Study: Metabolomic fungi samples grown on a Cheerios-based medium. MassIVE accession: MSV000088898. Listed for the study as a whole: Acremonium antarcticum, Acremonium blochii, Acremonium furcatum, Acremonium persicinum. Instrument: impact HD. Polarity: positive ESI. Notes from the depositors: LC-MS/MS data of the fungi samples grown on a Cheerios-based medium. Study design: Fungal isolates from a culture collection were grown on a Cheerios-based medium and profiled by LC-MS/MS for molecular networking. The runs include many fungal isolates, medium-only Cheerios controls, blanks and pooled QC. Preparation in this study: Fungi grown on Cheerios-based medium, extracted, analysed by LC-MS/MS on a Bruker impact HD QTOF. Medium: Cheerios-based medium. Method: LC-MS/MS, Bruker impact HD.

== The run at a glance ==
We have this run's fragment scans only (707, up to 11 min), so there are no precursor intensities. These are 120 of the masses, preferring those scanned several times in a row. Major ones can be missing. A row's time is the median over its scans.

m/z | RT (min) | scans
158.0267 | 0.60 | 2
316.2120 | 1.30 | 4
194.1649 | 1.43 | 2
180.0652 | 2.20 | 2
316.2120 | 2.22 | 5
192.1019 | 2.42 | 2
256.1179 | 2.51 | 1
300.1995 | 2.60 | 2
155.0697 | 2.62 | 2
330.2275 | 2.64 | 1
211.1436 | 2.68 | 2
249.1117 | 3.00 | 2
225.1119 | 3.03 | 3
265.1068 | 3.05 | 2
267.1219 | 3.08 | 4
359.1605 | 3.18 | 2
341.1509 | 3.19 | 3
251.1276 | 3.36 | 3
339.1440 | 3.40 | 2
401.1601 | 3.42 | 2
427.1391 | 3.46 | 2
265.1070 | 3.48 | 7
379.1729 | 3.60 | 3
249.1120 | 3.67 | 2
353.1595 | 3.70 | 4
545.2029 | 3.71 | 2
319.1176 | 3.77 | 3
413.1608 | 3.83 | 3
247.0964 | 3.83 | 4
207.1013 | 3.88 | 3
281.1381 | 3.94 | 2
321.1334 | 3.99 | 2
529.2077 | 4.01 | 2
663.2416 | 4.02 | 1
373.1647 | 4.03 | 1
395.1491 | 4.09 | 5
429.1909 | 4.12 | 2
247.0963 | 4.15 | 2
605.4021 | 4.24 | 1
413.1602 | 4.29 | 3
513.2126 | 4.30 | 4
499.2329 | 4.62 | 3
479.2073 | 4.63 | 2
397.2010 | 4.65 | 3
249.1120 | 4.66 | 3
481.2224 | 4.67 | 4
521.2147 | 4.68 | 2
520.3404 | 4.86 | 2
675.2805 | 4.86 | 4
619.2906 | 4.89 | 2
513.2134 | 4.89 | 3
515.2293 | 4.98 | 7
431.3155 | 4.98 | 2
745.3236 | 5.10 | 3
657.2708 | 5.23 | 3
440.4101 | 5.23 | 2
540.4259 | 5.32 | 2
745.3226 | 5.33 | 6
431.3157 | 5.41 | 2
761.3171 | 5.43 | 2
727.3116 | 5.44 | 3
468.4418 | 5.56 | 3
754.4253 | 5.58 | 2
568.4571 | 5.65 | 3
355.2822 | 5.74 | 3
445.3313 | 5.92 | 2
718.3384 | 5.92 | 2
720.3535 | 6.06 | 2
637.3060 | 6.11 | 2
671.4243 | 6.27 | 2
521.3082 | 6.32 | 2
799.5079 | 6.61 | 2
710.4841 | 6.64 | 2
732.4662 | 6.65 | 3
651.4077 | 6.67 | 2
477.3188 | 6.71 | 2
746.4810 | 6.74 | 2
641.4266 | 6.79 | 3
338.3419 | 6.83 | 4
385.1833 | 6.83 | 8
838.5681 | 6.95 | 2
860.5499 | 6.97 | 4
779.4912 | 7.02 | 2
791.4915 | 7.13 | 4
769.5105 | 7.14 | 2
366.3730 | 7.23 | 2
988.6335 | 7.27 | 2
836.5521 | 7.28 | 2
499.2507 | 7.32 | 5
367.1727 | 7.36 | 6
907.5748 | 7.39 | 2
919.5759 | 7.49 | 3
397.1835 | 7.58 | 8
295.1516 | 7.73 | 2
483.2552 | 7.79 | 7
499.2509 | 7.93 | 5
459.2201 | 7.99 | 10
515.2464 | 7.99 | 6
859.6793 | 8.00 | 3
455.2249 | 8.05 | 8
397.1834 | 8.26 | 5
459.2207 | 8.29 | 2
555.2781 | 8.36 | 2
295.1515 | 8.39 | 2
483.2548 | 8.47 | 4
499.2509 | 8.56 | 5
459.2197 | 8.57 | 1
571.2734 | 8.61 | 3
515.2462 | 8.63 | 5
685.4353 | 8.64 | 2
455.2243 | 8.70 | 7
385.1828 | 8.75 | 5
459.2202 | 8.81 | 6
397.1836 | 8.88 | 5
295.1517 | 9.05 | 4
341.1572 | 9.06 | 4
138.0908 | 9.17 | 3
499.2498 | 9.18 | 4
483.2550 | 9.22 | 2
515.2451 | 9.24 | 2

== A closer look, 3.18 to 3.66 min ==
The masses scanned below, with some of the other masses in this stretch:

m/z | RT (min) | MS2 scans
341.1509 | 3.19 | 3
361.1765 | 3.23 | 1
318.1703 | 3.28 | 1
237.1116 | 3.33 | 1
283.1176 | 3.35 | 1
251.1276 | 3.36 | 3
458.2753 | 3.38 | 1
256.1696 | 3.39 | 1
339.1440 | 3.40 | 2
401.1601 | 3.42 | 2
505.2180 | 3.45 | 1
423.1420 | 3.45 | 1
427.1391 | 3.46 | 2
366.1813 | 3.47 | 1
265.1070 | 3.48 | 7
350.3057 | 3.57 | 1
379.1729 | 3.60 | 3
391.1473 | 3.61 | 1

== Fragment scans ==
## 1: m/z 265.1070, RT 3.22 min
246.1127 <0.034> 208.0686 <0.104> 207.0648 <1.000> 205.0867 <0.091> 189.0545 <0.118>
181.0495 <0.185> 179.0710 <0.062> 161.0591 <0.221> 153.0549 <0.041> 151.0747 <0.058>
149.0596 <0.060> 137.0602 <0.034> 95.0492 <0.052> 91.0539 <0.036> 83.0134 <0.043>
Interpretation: Composition C14H17O5+; not identified further.
Assigned peaks:
- 207.0648 C11H11O4+ (C3H6O lost)
- 189.0545 C11H9O3+ (C3H8O2 lost)
- 181.0495 C9H9O4+ (C5H8O lost)
- 161.0591 C10H9O2+
- 153.0549 C8H9O3+
- 151.0747 C9H11O2+
- 149.0596 C9H9O2+
- 95.0492 C6H7O+
- 83.0134 C4H3O2+

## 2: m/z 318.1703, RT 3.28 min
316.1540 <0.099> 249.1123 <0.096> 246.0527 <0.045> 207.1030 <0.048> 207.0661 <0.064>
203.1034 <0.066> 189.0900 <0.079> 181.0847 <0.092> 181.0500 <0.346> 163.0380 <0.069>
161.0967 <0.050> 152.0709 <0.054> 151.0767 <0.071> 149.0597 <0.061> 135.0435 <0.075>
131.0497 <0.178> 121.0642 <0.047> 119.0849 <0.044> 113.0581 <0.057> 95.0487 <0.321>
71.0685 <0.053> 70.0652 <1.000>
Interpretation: Best ion formula, uncertain: C18H24NO4+.
Assigned peaks:
- 249.1123 C14H17O4+ (C4H7N lost)
- 189.0900 C12H13O2+
- 181.0847 C10H13O3+
- 181.0500 C9H9O4+
- 163.0380 C9H7O3+
- 161.0967 C11H13O+
- 152.0709 C8H10NO2+
- 149.0597 C9H9O2+
- 135.0435 C8H7O2+
- 131.0497 C9H7O+
- 121.0642 C8H9O+
- 119.0849 C9H11+
- 95.0487 C6H7O+
- 70.0652 C4H8N+

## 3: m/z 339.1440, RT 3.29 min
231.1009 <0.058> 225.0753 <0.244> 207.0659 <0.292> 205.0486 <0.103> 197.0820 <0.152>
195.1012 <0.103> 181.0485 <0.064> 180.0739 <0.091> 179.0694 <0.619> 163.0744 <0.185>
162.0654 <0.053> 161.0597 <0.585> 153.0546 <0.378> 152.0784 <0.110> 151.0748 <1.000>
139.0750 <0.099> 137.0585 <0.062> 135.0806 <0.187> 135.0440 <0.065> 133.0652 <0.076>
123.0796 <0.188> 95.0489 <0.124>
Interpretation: C17H23O7+; most likely C17H22O7 as [M+H]+. No structure assigned.
Assigned peaks:
- 231.1009 C14H15O3+
- 225.0753 C11H13O5+
- 207.0659 C11H11O4+
- 205.0486 C11H9O4+
- 195.1012 C11H15O3+
- 181.0485 C9H9O4+
- 179.0694 C10H11O3+
- 163.0744 C10H11O2+
- 161.0597 C10H9O2+
- 153.0546 C8H9O3+
- 151.0748 C9H11O2+
- 139.0750 C8H11O2+
- 135.0806 C9H11O+
- 135.0440 C8H7O2+
- 133.0652 C9H9O+
- 95.0489 C6H7O+

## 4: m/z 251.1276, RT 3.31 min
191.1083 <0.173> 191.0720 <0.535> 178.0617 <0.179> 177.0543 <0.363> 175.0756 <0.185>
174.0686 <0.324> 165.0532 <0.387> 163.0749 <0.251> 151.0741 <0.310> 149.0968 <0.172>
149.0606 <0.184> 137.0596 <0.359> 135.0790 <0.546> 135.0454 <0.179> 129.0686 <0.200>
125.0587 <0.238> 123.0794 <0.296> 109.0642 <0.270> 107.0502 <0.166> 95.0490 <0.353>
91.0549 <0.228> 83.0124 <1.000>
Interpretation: C14H19O4+; most likely C14H18O4 as [M+H]+. No structure assigned.
Assigned peaks:
- 178.0617 C10H10O3+•
- 177.0543 C10H9O3+ (C4H10O lost)
- 175.0756 C11H11O2+ (C3H8O2 lost)
- 165.0532 C9H9O3+ (C5H10O lost)
- 163.0749 C10H11O2+ (C4H8O2 lost)
- 151.0741 C9H11O2+
- 129.0686 C10H9+
- 125.0587 C7H9O2+
- 109.0642 C7H9O+
- 95.0490 C6H7O+
- 91.0549 C7H7+
- 83.0124 C4H3O2+

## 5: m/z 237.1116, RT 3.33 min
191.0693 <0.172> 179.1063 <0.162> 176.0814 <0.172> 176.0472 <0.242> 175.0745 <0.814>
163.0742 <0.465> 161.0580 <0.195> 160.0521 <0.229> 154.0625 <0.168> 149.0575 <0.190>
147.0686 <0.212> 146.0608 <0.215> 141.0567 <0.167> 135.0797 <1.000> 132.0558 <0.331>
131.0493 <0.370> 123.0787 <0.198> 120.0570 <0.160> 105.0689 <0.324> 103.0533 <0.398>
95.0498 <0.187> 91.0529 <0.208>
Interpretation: Composition C13H17O4+; not identified further.
Assigned peaks:
- 191.0693 C11H11O3+ (C2H6O lost)
- 179.1063 C11H15O2+ (C2H2O2 lost)
- 176.0472 C10H8O3+•
- 175.0745 C11H11O2+ (C2H6O2 lost)
- 163.0742 C10H11O2+ (C3H6O2 lost)
- 160.0521 C10H8O2+•
- 154.0625 C8H10O3+•
- 135.0797 C9H11O+
- 132.0558 C9H8O+•
- 131.0493 C9H7O+
- 120.0570 C8H8O+•
- 105.0689 C8H9+
- 103.0533 C8H7+
- 95.0498 C6H7O+

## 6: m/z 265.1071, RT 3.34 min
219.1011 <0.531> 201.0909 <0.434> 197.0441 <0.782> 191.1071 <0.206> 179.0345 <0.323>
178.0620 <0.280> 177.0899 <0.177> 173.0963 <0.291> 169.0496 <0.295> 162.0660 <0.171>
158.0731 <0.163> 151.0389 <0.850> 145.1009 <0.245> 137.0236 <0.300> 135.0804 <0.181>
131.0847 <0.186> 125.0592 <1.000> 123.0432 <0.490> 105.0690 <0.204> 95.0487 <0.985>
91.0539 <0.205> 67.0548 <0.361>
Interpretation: Composition C14H17O5+; not identified further.
Assigned peaks:
- 219.1011 C13H15O3+ (CH2O2 lost)
- 201.0909 C13H13O2+ (CH2O2 + H2O lost)
- 197.0441 C9H9O5+ (C5H8 lost)
- 191.1071 C12H15O2+ (C2H2O3 lost)
- 179.0345 C9H7O4+ (C5H10O lost)
- 178.0620 C10H10O3+•
- 177.0899 C11H13O2+ (C3H4O3 lost)
- 173.0963 C12H13O+ (C2H4O4 lost)
- 169.0496 C8H9O4+ (C6H8O lost)
- 158.0731 C11H10O+•
- 151.0389 C8H7O3+
- 145.1009 C11H13+
- 137.0236 C7H5O3+
- 135.0804 C9H11O+
- 131.0847 C10H11+
- 125.0592 C7H9O2+
- 105.0690 C8H9+
- 95.0487 C6H7O+
- 91.0539 C7H7+
- 67.0548 C5H7+

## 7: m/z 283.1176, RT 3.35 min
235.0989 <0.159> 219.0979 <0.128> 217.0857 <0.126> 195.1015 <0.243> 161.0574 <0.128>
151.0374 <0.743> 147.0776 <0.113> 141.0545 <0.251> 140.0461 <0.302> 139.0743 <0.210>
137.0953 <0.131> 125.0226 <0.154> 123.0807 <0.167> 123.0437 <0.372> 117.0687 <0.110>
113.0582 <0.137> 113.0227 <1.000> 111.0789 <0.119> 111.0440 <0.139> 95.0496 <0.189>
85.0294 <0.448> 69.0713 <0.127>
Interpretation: C14H19O6+; most likely C14H18O6 as [M+H]+. No structure assigned.
Assigned peaks:
- 217.0857 C13H13O3+
- 195.1015 C11H15O3+ (C3H4O3 lost)
- 141.0545 C7H9O3+
- 140.0461 C7H8O3+•
- 139.0743 C8H11O2+
- 137.0953 C9H13O+
- 125.0226 C6H5O3+
- 117.0687 C9H9+
- 113.0227 C5H5O3+
- 111.0440 C6H7O2+
- 95.0496 C6H7O+

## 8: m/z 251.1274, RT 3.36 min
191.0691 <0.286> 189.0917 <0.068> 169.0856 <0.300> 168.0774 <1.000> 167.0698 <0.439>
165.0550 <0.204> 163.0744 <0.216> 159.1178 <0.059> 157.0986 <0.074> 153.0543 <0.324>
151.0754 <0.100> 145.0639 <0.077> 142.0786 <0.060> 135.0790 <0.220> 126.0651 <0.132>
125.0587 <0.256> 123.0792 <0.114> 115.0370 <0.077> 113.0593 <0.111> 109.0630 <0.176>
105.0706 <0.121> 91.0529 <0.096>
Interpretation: Composition C14H19O4+; not identified further.
Assigned peaks:
- 191.0691 C11H11O3+ (C3H8O lost)
- 169.0856 C9H13O3+ (C5H6O lost)
- 168.0774 C9H12O3+•
- 167.0698 C9H11O3+ (C5H8O lost)
- 165.0550 C9H9O3+ (C5H10O lost)
- 163.0744 C10H11O2+ (C4H8O2 lost)
- 153.0543 C8H9O3+ (C6H10O lost)
- 151.0754 C9H11O2+
- 145.0639 C10H9O+
- 125.0587 C7H9O2+
- 113.0593 C6H9O2+

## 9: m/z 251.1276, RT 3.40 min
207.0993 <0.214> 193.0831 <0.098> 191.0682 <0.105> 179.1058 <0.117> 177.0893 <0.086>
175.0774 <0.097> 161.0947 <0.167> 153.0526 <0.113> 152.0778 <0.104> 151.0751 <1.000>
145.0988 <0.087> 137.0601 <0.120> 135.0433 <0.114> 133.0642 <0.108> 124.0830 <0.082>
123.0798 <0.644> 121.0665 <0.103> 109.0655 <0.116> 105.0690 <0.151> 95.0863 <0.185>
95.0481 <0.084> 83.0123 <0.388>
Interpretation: Composition C14H19O4+; not identified further.
Assigned peaks:
- 179.1058 C11H15O2+ (C3H4O2 lost)
- 161.0947 C11H13O+ (C3H6O3 lost)
- 151.0751 C9H11O2+
- 135.0433 C8H7O2+
- 133.0642 C9H9O+
- 109.0655 C7H9O+
- 105.0690 C8H9+
- 95.0863 C7H11+
- 95.0481 C6H7O+
- 83.0123 C4H3O2+

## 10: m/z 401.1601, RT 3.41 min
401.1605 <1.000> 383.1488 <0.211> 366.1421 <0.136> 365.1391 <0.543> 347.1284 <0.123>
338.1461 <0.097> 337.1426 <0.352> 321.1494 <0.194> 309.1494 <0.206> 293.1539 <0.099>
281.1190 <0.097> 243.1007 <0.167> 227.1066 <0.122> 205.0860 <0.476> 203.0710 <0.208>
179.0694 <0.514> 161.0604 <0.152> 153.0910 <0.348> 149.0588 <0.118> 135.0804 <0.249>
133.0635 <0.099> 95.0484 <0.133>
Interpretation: C22H25O7+; most likely C22H24O7 as [M+H]+. No structure assigned.
Assigned peaks:
- 401.1605 C22H25O7+ (precursor)
- 383.1488 C22H23O6+ (H2O lost)
- 365.1391 C22H21O5+ (2 H2O lost)
- 347.1284 C22H19O4+ (3 H2O lost)
- 337.1426 C21H21O4+ (CH2O2 + H2O lost)
- 321.1494 C21H21O3+ (CH4O4 lost)
- 309.1494 C20H21O3+ (C2H4O4 lost)
- 293.1539 C20H21O2+
- 243.1007 C15H15O3+
- 227.1066 C15H15O2+
- 205.0860 C12H13O3+
- 203.0710 C12H11O3+
- 179.0694 C10H11O3+
- 153.0910 C9H13O2+
- 149.0588 C9H9O2+
- 135.0804 C9H11O+
- 133.0635 C9H9O+
- 95.0484 C6H7O+

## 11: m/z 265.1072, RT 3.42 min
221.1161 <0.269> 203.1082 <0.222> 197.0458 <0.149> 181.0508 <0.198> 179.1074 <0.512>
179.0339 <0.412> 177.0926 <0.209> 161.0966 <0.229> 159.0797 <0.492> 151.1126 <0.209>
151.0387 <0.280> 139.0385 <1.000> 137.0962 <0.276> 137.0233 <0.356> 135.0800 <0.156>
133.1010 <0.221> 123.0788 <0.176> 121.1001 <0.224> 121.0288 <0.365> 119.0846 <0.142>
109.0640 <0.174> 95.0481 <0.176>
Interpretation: C14H17O5+; most likely C14H16O5 as [M+H]+. No structure assigned.
Assigned peaks:
- 221.1161 C13H17O3+ (CO2 lost)
- 179.0339 C9H7O4+ (C5H10O lost)
- 161.0966 C11H13O+
- 159.0797 C11H11O+
- 151.0387 C8H7O3+
- 139.0385 C7H7O3+
- 137.0962 C9H13O+
- 137.0233 C7H5O3+
- 135.0800 C9H11O+
- 133.1010 C10H13+
- 121.1001 C9H13+
- 121.0288 C7H5O2+
- 119.0846 C9H11+
- 109.0640 C7H9O+
- 95.0481 C6H7O+
Chance of each structure for C14H16O5 [M+H]+:
- epoxysorbicillinol, CC=CC=CC(=O)C12OC1C(C)(O)C(=O)C(C)=C2O (8%)
- Oxosorbicillinol (tautomer), CC=CC=CC(O)=C1C(=O)C(C)(O)C(=O)C(C)=C1O (5%)
- other (87%)

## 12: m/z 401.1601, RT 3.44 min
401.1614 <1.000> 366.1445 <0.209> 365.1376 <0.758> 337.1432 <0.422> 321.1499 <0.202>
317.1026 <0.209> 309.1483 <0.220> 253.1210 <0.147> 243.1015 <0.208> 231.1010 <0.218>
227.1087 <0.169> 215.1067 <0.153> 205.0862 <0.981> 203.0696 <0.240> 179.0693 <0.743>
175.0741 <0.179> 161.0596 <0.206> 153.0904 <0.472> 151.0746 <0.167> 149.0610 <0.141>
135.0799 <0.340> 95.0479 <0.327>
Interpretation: Mass differences fit 2 H2O to 365.1376, CH2O2 + H2O to 337.1432. Candidate ion formulas, none certain: C20H22FN4O4+ 0.62; C23H21N4O3+ 0.28. The first would be C20H21FN4O4 as [M+H]+. Assuming C20H22FN4O4+: assigned ions: 366.1445 C20H20N3O4+, 253.1210 C17H17O2+, 203.0696 C12H11O3+, 179.0693 C10H11O3+, 175.0741 C11H11O2+, 153.0904 C9H13O2+, 151.0746 C9H11O2+, 149.0610 C6H10FO3+, 135.0799 C9H11O+. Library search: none.

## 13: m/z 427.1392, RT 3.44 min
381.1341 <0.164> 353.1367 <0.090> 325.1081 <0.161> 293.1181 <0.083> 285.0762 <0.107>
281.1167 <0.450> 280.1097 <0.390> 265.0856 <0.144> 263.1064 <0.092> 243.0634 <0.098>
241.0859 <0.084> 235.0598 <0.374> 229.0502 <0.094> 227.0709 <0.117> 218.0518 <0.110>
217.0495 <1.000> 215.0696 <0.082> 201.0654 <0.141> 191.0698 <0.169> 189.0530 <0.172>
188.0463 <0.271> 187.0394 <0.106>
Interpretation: Composition C23H23O8+; not identified further.
Assigned peaks:
- 381.1341 C22H21O6+ (CH2O2 lost)
- 353.1367 C21H21O5+ (C2H2O3 lost)
- 325.1081 C19H17O5+
- 293.1181 C19H17O3+
- 285.0762 C16H13O5+
- 281.1167 C18H17O3+
- 280.1097 C18H16O3+•
- 265.0856 C17H13O3+
- 263.1064 C18H15O2+
- 243.0634 C14H11O4+
- 241.0859 C15H13O3+
- 235.0598 C12H11O5+
- 229.0502 C13H9O4+
- 227.0709 C14H11O3+
- 217.0495 C12H9O4+
- 215.0696 C13H11O3+
- 191.0698 C11H11O3+
- 188.0463 C11H8O3+•
- 187.0394 C11H7O3+

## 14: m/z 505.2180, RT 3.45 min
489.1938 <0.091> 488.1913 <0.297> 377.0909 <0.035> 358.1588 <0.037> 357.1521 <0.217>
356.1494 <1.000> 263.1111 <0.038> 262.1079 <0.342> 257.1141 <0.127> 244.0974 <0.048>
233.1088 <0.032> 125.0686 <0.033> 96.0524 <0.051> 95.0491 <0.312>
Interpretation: Composition C25H33N2O9+; not identified further.
Assigned peaks:
- 488.1913 C25H30NO9+ (NH3 lost)
- 356.1494 C20H22NO5+
- 262.1079 C14H16NO4+
- 257.1141 C11H17N2O5+
- 244.0974 C14H14NO3+
- 95.0491 C6H7O+

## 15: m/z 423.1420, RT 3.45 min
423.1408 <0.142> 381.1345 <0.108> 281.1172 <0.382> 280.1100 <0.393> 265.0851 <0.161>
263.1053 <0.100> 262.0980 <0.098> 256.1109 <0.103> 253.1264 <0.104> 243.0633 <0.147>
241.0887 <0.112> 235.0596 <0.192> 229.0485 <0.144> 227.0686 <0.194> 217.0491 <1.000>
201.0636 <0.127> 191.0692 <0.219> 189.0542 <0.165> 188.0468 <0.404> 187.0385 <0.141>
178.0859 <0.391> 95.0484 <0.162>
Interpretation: Elutes with scan 10, and the two masses fit one molecule, C22H24O7, as [M+H]+ there and [M+Na]+ here. The ion is then C22H24NaO7+.
Assigned peaks:
- 423.1408 C22H24NaO7+ (precursor)
- 381.1345 C22H21O6+
- 281.1172 C18H17O3+
- 280.1100 C18H16O3+•
- 265.0851 C17H13O3+
- 263.1053 C18H15O2+
- 235.0596 C12H11O5+
- 229.0485 C13H9O4+
- 217.0491 C12H9O4+
- 191.0692 C11H11O3+
- 189.0542 C11H9O3+
- 188.0468 C11H8O3+•
- 187.0385 C11H7O3+
- 95.0484 C6H7O+

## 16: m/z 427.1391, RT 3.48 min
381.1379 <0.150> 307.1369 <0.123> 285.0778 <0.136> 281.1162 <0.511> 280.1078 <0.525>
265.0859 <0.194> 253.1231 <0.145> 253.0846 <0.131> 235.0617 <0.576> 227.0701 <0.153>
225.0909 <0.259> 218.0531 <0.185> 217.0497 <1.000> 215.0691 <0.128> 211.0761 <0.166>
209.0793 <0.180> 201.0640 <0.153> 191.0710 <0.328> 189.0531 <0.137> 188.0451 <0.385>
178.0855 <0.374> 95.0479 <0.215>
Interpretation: Composition C23H23O8+; not identified further.
Assigned peaks:
- 281.1162 C18H17O3+
- 280.1078 C18H16O3+•
- 265.0859 C17H13O3+
- 253.1231 C17H17O2+
- 253.0846 C16H13O3+
- 227.0701 C14H11O3+
- 225.0909 C15H13O2+
- 217.0497 C12H9O4+
- 215.0691 C13H11O3+
- 209.0793 C11H13O4+
- 189.0531 C11H9O3+
- 95.0479 C6H7O+

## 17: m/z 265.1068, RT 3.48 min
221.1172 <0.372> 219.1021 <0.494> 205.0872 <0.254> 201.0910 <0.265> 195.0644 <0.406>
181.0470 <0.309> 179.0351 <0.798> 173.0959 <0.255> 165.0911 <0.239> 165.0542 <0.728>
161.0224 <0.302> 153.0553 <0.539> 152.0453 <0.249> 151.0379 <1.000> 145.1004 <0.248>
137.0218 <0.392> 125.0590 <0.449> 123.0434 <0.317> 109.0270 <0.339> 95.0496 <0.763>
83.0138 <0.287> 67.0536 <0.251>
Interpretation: Composition C14H17O5+; not identified further.
Assigned peaks:
- 221.1172 C13H17O3+ (CO2 lost)
- 219.1021 C13H15O3+ (CH2O2 lost)
- 201.0910 C13H13O2+ (CH2O2 + H2O lost)
- 195.0644 C10H11O4+ (C4H6O lost)
- 173.0959 C12H13O+ (C2H4O4 lost)
- 165.0911 C10H13O2+
- 165.0542 C9H9O3+
- 161.0224 C9H5O3+
- 151.0379 C8H7O3+
- 145.1004 C11H13+
- 125.0590 C7H9O2+
- 95.0496 C6H7O+
- 67.0536 C5H7+

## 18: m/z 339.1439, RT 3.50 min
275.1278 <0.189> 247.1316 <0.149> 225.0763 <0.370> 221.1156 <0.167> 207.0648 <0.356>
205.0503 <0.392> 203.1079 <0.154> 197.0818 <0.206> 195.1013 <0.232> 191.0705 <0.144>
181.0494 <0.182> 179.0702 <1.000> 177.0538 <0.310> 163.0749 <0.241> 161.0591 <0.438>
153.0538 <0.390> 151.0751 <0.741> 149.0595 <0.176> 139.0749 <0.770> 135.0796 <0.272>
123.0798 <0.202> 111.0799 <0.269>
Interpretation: C17H23O7+; most likely C17H22O7 as [M+H]+. No structure assigned.
Assigned peaks:
- 275.1278 C16H19O4+ (CH2O2 + H2O lost)
- 247.1316 C15H19O3+ (C2H4O4 lost)
- 225.0763 C11H13O5+
- 221.1156 C13H17O3+
- 207.0648 C11H11O4+
- 195.1013 C11H15O3+
- 191.0705 C11H11O3+
- 181.0494 C9H9O4+
- 179.0702 C10H11O3+
- 177.0538 C10H9O3+
- 163.0749 C10H11O2+
- 161.0591 C10H9O2+
- 153.0538 C8H9O3+
- 151.0751 C9H11O2+
- 149.0595 C9H9O2+
- 139.0749 C8H11O2+
- 135.0796 C9H11O+
- 111.0799 C7H11O+

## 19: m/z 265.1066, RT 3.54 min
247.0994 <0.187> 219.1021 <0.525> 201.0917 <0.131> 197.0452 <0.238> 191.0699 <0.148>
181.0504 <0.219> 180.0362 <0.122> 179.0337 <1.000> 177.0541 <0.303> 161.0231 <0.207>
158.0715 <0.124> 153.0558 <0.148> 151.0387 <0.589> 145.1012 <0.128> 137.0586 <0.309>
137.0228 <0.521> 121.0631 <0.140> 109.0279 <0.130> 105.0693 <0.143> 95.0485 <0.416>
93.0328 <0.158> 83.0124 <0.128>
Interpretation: Composition C14H17O5+; not identified further.
Assigned peaks:
- 219.1021 C13H15O3+ (CH2O2 lost)
- 201.0917 C13H13O2+ (CH2O2 + H2O lost)
- 191.0699 C11H11O3+ (C3H6O2 lost)
- 179.0337 C9H7O4+ (C5H10O lost)
- 177.0541 C10H9O3+ (C4H8O2 lost)
- 161.0231 C9H5O3+
- 158.0715 C11H10O+•
- 151.0387 C8H7O3+
- 145.1012 C11H13+
- 137.0228 C7H5O3+
- 109.0279 C6H5O2+
- 105.0693 C8H9+
- 95.0485 C6H7O+
- 93.0328 C6H5O+
- 83.0124 C4H3O2+

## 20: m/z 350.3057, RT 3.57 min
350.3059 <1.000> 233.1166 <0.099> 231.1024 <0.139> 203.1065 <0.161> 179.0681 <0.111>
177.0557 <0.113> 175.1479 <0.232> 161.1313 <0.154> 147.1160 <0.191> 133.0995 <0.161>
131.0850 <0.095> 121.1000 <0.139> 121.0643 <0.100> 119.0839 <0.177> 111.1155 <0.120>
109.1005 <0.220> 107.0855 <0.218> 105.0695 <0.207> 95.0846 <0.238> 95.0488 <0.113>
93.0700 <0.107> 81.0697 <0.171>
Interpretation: Composition C22H40NO2+; not identified further.
Assigned peaks:
- 350.3059 C22H40NO2+ (precursor)
- 175.1479 C13H19+
- 161.1313 C12H17+
- 147.1160 C11H15+
- 131.0850 C10H11+
- 121.1000 C9H13+
- 121.0643 C8H9O+
- 109.1005 C8H13+
- 107.0855 C8H11+
- 105.0695 C8H9+
- 95.0846 C7H11+
- 95.0488 C6H7O+
- 93.0700 C7H9+
- 81.0697 C6H9+

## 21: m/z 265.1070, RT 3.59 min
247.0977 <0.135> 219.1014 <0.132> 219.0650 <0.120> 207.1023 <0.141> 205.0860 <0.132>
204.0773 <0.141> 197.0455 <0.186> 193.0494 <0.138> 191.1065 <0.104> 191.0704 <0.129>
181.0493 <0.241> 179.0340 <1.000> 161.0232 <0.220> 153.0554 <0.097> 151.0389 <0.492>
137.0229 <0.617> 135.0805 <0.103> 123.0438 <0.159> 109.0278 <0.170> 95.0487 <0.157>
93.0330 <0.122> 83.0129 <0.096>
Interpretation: Composition C14H17O5+; not identified further.
Assigned peaks:
- 219.1014 C13H15O3+ (CH2O2 lost)
- 219.0650 C12H11O4+ (C2H6O lost)
- 205.0860 C12H13O3+ (C2H4O2 lost)
- 204.0773 C12H12O3+•
- 193.0494 C10H9O4+ (C4H8O lost)
- 191.1065 C12H15O2+ (C2H2O3 lost)
- 191.0704 C11H11O3+ (C3H6O2 lost)
- 181.0493 C9H9O4+ (C5H8O lost)
- 179.0340 C9H7O4+ (C5H10O lost)
- 161.0232 C9H5O3+
- 151.0389 C8H7O3+
- 137.0229 C7H5O3+
- 135.0805 C9H11O+
- 109.0278 C6H5O2+
- 95.0487 C6H7O+
- 93.0330 C6H5O+
- 83.0129 C4H3O2+

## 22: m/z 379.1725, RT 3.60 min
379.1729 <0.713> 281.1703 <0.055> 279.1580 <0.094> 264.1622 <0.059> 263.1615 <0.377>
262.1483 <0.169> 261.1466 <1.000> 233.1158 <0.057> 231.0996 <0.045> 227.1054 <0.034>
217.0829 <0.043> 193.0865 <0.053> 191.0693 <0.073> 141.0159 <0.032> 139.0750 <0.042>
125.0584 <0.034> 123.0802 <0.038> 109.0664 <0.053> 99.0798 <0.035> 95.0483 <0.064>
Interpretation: C18H28NaO7+; most likely C18H28O7 as [M+Na]+. No structure assigned.
Assigned peaks:
- 379.1729 C18H28NaO7+ (precursor)
- 281.1703 C14H26NaO4+ (C4H2O3 lost)
- 279.1580 C16H23O4+
- 263.1615 C14H24NaO3+
- 233.1158 C14H17O3+
- 231.0996 C12H16NaO3+
- 217.0829 C11H14NaO3+
- 193.0865 C11H13O3+
- 191.0693 C11H11O3+
- 139.0750 C8H11O2+
- 95.0483 C6H7O+

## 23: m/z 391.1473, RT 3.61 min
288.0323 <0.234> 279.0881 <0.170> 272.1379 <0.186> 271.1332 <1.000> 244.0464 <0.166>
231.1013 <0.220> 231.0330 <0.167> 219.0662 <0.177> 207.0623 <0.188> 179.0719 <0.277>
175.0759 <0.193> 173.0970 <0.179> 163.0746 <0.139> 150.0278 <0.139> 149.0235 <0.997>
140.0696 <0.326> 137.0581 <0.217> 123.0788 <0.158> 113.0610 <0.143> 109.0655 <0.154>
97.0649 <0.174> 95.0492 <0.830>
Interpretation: Fragments with one fitting formula: 109.0655 C7H9O+, 97.0649 C6H9O+, 95.0492 C6H7O+. Formula: undetermined. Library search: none.

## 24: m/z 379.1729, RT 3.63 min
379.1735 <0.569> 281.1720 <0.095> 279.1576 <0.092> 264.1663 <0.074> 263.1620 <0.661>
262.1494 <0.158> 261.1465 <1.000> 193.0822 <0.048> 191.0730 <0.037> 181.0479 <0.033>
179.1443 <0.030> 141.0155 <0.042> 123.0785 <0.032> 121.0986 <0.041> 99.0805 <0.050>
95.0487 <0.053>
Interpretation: C18H28NaO7+; most likely C18H28O7 as [M+Na]+. No structure assigned.
Assigned peaks:
- 379.1735 C18H28NaO7+ (precursor)
- 281.1720 C14H26NaO4+ (C4H2O3 lost)
- 193.0822 C9H14NaO3+
- 141.0155 C4H6NaO4+
- 99.0805 C6H11O+
- 95.0487 C6H7O+

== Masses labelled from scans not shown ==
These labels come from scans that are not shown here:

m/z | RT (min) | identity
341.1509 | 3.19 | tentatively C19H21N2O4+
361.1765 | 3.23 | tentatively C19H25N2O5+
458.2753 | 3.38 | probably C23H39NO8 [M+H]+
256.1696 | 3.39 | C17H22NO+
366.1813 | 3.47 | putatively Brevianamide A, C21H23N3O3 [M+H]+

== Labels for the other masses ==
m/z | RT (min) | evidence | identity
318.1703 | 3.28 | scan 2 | tentatively C18H24NO4+
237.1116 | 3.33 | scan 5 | C13H17O4+
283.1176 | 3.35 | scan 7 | probably C14H18O6 [M+H]+
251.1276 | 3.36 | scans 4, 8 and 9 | probably C14H18O4 [M+H]+
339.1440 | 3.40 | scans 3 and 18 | probably C17H22O7 [M+H]+
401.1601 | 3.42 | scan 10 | probably C22H24O7 [M+H]+
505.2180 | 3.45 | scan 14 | C25H33N2O9+
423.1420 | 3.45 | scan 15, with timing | probably [M+Na]+ of the molecule that gives 401.1601 (C22H24O7)
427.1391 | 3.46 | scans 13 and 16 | C23H23O8+
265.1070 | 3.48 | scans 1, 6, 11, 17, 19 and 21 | probably C14H16O5 [M+H]+
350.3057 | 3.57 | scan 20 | C22H40NO2+
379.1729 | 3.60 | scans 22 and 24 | probably C18H28O7 [M+Na]+
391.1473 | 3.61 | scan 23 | unassigned

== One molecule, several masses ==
- At 3.42 min, 2 masses probably come from one molecule, C22H24O7: 401.1601 [M+H]+ and 423.1420 [M+Na]+.